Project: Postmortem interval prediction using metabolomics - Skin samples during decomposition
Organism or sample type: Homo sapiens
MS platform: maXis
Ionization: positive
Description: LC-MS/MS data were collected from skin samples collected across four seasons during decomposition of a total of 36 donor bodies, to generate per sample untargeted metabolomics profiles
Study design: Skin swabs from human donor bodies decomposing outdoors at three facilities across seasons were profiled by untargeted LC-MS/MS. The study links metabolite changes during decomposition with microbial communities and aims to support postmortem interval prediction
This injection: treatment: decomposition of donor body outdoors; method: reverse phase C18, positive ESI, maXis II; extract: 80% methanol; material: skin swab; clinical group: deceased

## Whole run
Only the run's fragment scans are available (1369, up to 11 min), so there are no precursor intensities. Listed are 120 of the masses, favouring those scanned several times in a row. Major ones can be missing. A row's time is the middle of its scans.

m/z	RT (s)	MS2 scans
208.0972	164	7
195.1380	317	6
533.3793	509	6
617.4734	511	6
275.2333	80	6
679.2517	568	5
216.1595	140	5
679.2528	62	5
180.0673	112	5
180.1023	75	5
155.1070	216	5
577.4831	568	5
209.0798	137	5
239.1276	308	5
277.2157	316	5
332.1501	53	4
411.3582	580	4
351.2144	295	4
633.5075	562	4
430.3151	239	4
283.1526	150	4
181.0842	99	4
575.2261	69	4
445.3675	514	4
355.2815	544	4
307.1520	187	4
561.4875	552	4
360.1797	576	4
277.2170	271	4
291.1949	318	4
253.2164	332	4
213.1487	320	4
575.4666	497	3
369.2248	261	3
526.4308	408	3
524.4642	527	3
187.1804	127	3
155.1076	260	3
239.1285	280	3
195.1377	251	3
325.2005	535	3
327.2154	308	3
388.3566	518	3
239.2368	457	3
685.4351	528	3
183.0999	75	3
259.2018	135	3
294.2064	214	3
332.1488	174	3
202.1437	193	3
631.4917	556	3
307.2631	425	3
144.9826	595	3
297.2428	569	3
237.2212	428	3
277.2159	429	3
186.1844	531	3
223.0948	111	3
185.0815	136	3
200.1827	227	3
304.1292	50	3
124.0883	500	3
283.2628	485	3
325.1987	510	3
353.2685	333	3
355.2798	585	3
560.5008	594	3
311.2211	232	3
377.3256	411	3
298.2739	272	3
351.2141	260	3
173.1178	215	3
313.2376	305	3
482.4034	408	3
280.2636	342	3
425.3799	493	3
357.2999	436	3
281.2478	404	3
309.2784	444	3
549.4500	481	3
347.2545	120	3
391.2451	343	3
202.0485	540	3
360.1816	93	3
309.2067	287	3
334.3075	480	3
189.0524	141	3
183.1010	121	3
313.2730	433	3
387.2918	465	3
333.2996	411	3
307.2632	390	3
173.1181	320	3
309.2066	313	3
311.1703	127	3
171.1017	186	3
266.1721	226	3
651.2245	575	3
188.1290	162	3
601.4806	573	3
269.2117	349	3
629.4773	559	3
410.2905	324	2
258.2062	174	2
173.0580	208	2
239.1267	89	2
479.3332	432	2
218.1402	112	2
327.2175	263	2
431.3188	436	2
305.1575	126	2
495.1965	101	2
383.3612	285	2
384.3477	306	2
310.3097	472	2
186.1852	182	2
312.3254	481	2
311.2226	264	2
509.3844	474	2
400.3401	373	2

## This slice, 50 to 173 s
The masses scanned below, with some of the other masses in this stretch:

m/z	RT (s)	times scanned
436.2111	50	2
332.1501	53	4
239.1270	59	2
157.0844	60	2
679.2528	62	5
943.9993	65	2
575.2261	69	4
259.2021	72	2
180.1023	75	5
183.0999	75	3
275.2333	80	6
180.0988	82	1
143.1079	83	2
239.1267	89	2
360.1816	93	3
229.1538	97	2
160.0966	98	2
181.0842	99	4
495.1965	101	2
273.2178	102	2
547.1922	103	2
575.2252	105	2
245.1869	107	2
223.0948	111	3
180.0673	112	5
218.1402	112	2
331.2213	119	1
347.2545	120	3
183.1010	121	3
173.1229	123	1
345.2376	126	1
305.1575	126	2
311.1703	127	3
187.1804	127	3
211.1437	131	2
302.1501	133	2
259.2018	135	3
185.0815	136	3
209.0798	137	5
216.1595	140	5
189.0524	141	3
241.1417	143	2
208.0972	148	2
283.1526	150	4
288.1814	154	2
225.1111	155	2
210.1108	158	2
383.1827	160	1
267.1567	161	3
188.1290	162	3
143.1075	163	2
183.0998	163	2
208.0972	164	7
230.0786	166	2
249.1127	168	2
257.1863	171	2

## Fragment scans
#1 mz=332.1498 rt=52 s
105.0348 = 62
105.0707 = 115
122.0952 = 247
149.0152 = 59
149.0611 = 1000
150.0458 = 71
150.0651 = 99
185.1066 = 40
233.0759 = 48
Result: The ion is C18H22NO5+. Estimated probability 0.98. Likely class: Benzene and substituted derivatives.
Fragment ions: 105.0348 C7H5O+; 105.0707 C8H9+; 149.0611 C9H9O2+

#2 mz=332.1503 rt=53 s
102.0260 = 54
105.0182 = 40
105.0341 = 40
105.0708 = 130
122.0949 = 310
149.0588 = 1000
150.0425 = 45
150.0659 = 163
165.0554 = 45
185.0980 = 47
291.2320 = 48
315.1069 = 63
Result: The ion is C18H22NO5+. Estimated probability 0.98. Likely class: Benzene and substituted derivatives.
Fragment ions: 105.0182 C3H5O4+; 105.0341 C7H5O+; 105.0708 C8H9+; 149.0588 C9H9O2+; 165.0554 C9H9O3+; 185.0980 C13H13O+

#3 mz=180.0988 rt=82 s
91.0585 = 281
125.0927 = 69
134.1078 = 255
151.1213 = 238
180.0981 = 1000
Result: Tentative composition C8H15NNaO2+.

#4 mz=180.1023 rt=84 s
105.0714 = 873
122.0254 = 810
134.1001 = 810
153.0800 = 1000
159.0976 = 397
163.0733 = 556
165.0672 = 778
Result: Likely formula C10H13NO2 ([M+H]+, ion C10H14NO2+). Estimated probability 0.97.
Fragment ions: 105.0714 C8H9+ loss of C2H5NO2; 122.0254 C6H4NO2+ loss of C4H10

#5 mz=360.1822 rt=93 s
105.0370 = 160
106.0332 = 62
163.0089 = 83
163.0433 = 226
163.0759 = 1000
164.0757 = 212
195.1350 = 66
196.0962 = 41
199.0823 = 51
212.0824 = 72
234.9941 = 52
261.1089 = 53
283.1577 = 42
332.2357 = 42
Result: The ion is C20H26NO5+. Estimated probability 0.92. Likely class: Benzene and substituted derivatives.
Fragment ions: 163.0759 C10H11O2+; 196.0962 C10H14NO3+

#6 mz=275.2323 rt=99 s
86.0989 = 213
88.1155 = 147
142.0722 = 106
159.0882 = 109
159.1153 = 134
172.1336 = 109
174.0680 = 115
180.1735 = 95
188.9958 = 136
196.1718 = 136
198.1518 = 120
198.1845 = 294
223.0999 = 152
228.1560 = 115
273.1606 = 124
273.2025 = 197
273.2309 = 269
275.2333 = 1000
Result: No confident match or formula.

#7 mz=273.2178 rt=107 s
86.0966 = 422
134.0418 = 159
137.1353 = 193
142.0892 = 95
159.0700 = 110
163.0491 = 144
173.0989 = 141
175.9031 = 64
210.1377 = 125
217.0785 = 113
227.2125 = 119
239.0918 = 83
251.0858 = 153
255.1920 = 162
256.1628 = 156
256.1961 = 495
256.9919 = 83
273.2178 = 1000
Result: Losses from the precursor: CH2O2 to 227.2125. Small ions: 86.0966 C5H12N+. Often a marker: 86.0966 (leucine or isoleucine immonium); isomers are possible.

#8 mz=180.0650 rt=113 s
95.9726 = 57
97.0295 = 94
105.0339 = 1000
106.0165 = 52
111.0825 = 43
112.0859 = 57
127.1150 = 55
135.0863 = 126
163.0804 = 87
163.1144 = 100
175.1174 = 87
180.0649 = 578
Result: The ion is C9H10NO3+. Estimated probability 0.94.
Fragment ions: 97.0295 C5H5O2+ loss of C4H5NO; 105.0339 C7H5O+ loss of C2H5NO2; 180.0649 precursor

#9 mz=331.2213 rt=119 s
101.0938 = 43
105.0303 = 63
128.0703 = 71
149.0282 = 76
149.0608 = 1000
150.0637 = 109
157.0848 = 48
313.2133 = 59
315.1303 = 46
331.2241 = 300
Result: Candidate ion formulas, none certain: C16H31N2O5+ 0.73. If right, neutral C16H30N2O5, [M+H]+. Assuming C16H31N2O5+: fragment formulas: 313.2133 C16H29N2O4+, 157.0848 C8H13O3+, 149.0608 C9H9O2+, 128.0703 C6H10NO2+, 105.0303 C2H5N2O3+.

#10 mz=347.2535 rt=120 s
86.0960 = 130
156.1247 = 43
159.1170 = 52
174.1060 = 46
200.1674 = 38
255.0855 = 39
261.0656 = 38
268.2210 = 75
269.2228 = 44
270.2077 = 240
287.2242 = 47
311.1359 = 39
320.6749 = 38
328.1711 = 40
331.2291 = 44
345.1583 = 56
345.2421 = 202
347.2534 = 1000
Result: Candidate ion formulas, none certain: C17H35N2O5+ 0.12. Small ions: 86.0960 C5H12N+. Often a marker: 86.0960 (leucine or isoleucine immonium); isomers are possible.

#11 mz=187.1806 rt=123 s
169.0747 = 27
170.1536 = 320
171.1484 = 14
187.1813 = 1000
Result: Likely formula C10H22N2O ([M+H]+, ion C10H23N2O+). Estimated probability 0.95.
Fragment ions: 170.1536 C10H20NO+ loss of NH3; 171.1484 C9H19N2O+ loss of CH4; 187.1813 precursor

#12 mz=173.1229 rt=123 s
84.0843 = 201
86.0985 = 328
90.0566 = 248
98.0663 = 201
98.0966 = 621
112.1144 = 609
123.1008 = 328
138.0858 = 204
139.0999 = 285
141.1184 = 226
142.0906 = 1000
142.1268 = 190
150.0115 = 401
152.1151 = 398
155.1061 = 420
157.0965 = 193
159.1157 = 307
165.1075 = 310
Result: Losses from the precursor: H2O + NH3 to 138.0858. Small ions: 98.0966 C6H12N+.

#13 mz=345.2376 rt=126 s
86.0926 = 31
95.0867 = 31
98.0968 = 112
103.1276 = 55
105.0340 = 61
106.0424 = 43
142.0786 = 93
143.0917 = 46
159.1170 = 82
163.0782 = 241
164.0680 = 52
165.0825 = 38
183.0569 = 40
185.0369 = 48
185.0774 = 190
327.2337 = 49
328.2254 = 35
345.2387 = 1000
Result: Small ions: 98.0968 C6H12N+, 95.0867 C7H11+.

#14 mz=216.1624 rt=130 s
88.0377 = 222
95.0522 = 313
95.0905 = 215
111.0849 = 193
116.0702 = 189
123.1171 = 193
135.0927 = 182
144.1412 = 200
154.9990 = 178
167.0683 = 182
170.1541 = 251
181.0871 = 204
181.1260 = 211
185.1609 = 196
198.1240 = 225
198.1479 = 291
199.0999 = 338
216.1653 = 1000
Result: Losses from the precursor: H2O + NH3 to 181.1260.

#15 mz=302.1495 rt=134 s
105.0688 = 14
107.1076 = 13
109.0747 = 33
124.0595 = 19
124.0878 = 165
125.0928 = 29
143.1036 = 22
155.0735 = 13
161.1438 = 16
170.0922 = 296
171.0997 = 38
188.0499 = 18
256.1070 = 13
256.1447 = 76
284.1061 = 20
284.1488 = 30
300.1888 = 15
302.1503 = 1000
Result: Likely formula C16H19N3O3 ([M+H]+, ion C16H20N3O3+). Estimated probability 0.95. Likely class: Carboxylic acids and derivatives.
Fragment ions: 105.0688 C8H9+; 109.0747 C6H9N2+; 124.0878 C6H10N3+; 170.0922 C7H12N3O2+; 256.1070 C14H14N3O2+ loss of C2H6O; 256.1447 C15H18N3O+ loss of CH2O2; 302.1503 precursor

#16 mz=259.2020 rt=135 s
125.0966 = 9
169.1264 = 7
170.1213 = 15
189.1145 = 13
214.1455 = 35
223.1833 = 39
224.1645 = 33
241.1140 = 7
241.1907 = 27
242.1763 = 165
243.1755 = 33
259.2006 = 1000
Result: Likely formula C13H26N2O3 ([M+H]+, ion C13H27N2O3+). Estimated probability 0.95. Likely class: Fatty Acyls.
Candidates for C13H26N2O3 [M+H]+, with the chance of each: NCCCCNC(=O)CCCCCCCC(=O)O (in silico), p=18%; something else, p=82%
Fragment ions: 125.0966 C8H13O+; 214.1455 C11H20NO3+ loss of C2H7N; 224.1645 C13H22NO2+ loss of H2O + NH3; 241.1907 C13H25N2O2+ loss of H2O; 242.1763 C13H24NO3+ loss of NH3; 259.2006 precursor

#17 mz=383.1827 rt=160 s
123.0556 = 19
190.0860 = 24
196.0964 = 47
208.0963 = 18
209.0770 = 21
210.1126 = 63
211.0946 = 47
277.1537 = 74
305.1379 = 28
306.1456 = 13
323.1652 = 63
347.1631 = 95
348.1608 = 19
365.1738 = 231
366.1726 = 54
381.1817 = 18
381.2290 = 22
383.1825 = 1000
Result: Candidate ion formulas, none certain: C18H27N2O7+ 0.14. Losses from the precursor: H2O to 365.1738, 2 H2O to 347.1631, C2H4O2 to 323.1652, C6H6 to 305.1379.

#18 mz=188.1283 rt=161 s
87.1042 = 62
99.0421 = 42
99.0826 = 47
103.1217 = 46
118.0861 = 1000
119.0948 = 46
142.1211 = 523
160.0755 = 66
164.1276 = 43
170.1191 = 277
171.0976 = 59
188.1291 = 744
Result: Likely formula C9H17NO3 ([M+H]+, ion C9H18NO3+). Estimated probability 0.95. Likely class: Carboxylic acids and derivatives.
Fragment ions: 118.0861 C5H12NO2+ loss of C4H6O; 142.1211 C8H16NO+ loss of CH2O2; 170.1191 C9H16NO2+ loss of H2O; 188.1291 precursor

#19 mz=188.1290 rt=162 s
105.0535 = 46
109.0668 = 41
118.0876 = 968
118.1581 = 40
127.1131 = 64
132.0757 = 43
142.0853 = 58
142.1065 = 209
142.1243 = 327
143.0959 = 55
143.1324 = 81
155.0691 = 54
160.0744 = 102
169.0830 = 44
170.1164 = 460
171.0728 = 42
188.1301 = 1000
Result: Likely formula C9H17NO3 ([M+H]+, ion C9H18NO3+). Estimated probability 0.94. Likely class: Carboxylic acids and derivatives.
Fragment ions: 105.0535 C4H9O3+ loss of C5H9N; 118.0876 C5H12NO2+ loss of C4H6O; 127.1131 C8H15O+ loss of CH3NO2; 142.0853 C7H12NO2+ loss of C2H6O; 142.1243 C8H16NO+ loss of CH2O2; 170.1164 C9H16NO2+ loss of H2O; 188.1301 precursor

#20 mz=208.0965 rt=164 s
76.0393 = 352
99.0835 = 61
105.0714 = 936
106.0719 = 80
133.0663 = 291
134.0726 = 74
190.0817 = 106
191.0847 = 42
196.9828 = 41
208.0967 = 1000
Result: Phenylpropionylglycine, O=C(O)CNC(=O)CCc1ccccc1; C11H13NO3, [M+H]+. No standard was run. Estimated probability 0.92. Likely class: Carboxylic acids and derivatives.
Candidates for C11H13NO3 [M+H]+, with the chance of each: Phenylpropionylglycine, O=C(O)CNC(=O)CCc1ccccc1, p=92%; something else, p=8%
Fragment ions: 76.0393 C2H6NO2+; 105.0714 C8H9+ from *CCc1ccccc1; 133.0663 C9H9O+ from *C(=O)CCc1ccccc1; 208.0967 precursor

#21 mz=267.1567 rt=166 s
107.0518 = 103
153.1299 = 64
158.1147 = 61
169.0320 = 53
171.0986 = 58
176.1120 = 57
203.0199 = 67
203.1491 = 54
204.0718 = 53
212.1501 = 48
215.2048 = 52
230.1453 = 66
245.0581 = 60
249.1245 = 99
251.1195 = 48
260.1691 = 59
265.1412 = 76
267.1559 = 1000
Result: The ion is C13H24NaO4+. A better scan would help confirm this.

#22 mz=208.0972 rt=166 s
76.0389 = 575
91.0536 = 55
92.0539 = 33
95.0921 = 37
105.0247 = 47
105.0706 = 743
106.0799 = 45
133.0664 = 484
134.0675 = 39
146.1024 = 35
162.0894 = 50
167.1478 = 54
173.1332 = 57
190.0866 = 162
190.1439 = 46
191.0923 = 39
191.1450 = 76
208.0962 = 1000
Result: Phenylpropionylglycine, O=C(O)CNC(=O)CCc1ccccc1; C11H13NO3, [M+H]+. No standard was run. Estimated probability 0.92. Likely class: Carboxylic acids and derivatives.
Candidates for C11H13NO3 [M+H]+, with the chance of each: Phenylpropionylglycine, O=C(O)CNC(=O)CCc1ccccc1, p=92%; something else, p=8%
Fragment ions: 76.0389 C2H6NO2+; 91.0536 C7H7+ benzyl/tropylium; 105.0706 C8H9+ from *CCc1ccccc1; 133.0664 C9H9O+ from *C(=O)CCc1ccccc1; 190.0866 C11H12NO2+ loss of H2O; 208.0962 precursor

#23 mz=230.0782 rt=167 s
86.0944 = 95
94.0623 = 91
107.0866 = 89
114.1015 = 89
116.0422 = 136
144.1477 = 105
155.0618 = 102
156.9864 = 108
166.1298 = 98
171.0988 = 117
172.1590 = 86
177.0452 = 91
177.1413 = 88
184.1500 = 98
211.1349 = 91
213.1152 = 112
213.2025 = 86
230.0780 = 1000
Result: Elutes with scan 20, and together they fit one molecule, C11H13NO3, as [M+H]+ there and [M+Na]+ here. That would make the ion C11H13NNaO3+.

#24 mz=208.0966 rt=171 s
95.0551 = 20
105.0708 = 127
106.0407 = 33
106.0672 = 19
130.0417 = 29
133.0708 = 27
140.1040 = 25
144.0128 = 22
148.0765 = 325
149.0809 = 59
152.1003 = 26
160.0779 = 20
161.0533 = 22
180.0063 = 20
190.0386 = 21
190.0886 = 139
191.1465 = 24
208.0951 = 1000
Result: Likely formula C11H13NO3 ([M+H]+, ion C11H14NO3+). Estimated probability 0.84.
Fragment ions: 105.0708 C8H9+; 148.0765 C9H10NO+ loss of C2H4O2; 208.0951 precursor

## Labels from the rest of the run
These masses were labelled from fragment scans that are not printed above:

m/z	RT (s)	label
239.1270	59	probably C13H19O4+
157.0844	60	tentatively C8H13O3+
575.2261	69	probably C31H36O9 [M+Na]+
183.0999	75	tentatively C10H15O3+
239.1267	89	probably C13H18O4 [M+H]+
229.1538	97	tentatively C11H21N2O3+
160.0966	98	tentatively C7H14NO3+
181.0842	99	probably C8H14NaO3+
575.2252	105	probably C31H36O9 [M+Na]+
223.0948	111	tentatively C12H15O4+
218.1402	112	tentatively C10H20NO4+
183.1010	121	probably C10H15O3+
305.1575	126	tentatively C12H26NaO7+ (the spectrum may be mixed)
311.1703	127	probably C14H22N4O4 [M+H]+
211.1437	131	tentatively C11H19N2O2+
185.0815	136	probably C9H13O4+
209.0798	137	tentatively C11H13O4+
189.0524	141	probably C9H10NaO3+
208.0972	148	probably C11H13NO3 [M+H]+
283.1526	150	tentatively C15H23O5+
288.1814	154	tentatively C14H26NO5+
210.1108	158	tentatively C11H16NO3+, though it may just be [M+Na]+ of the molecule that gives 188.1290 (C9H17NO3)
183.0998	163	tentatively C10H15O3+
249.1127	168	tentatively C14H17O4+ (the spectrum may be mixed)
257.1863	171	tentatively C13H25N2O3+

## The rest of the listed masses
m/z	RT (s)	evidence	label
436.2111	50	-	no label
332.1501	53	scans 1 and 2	C18H22NO5+
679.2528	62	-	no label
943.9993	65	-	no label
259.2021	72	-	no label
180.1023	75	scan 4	probably C10H13NO2 [M+H]+
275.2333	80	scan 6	no label
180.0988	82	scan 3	tentatively C8H15NNaO2+
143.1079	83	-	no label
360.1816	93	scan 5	C20H26NO5+
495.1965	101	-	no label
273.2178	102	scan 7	no label
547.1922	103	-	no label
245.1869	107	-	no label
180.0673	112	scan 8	C9H10NO3+
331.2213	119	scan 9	no label
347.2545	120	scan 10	no label
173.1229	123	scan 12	no label
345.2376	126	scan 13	no label
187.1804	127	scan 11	probably C10H22N2O [M+H]+
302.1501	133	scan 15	probably C16H19N3O3 [M+H]+
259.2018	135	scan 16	probably C13H26N2O3 [M+H]+
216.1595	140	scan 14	no label
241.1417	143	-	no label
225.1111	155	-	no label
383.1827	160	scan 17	no label
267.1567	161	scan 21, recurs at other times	probably C13H24NaO4+ (perhaps background, or a peak's tail)
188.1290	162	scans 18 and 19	probably C9H17NO3 [M+H]+
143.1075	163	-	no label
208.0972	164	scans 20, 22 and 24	Phenylpropionylglycine, C11H13NO3 [M+H]+
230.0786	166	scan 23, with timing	probably [M+Na]+ of the molecule that gives 208.0972 (Phenylpropionylglycine)

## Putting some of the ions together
- At 164 s, 2 masses probably come from one molecule, Phenylpropionylglycine (C11H13NO3): 208.0972 [M+H]+ and 230.0786 [M+Na]+.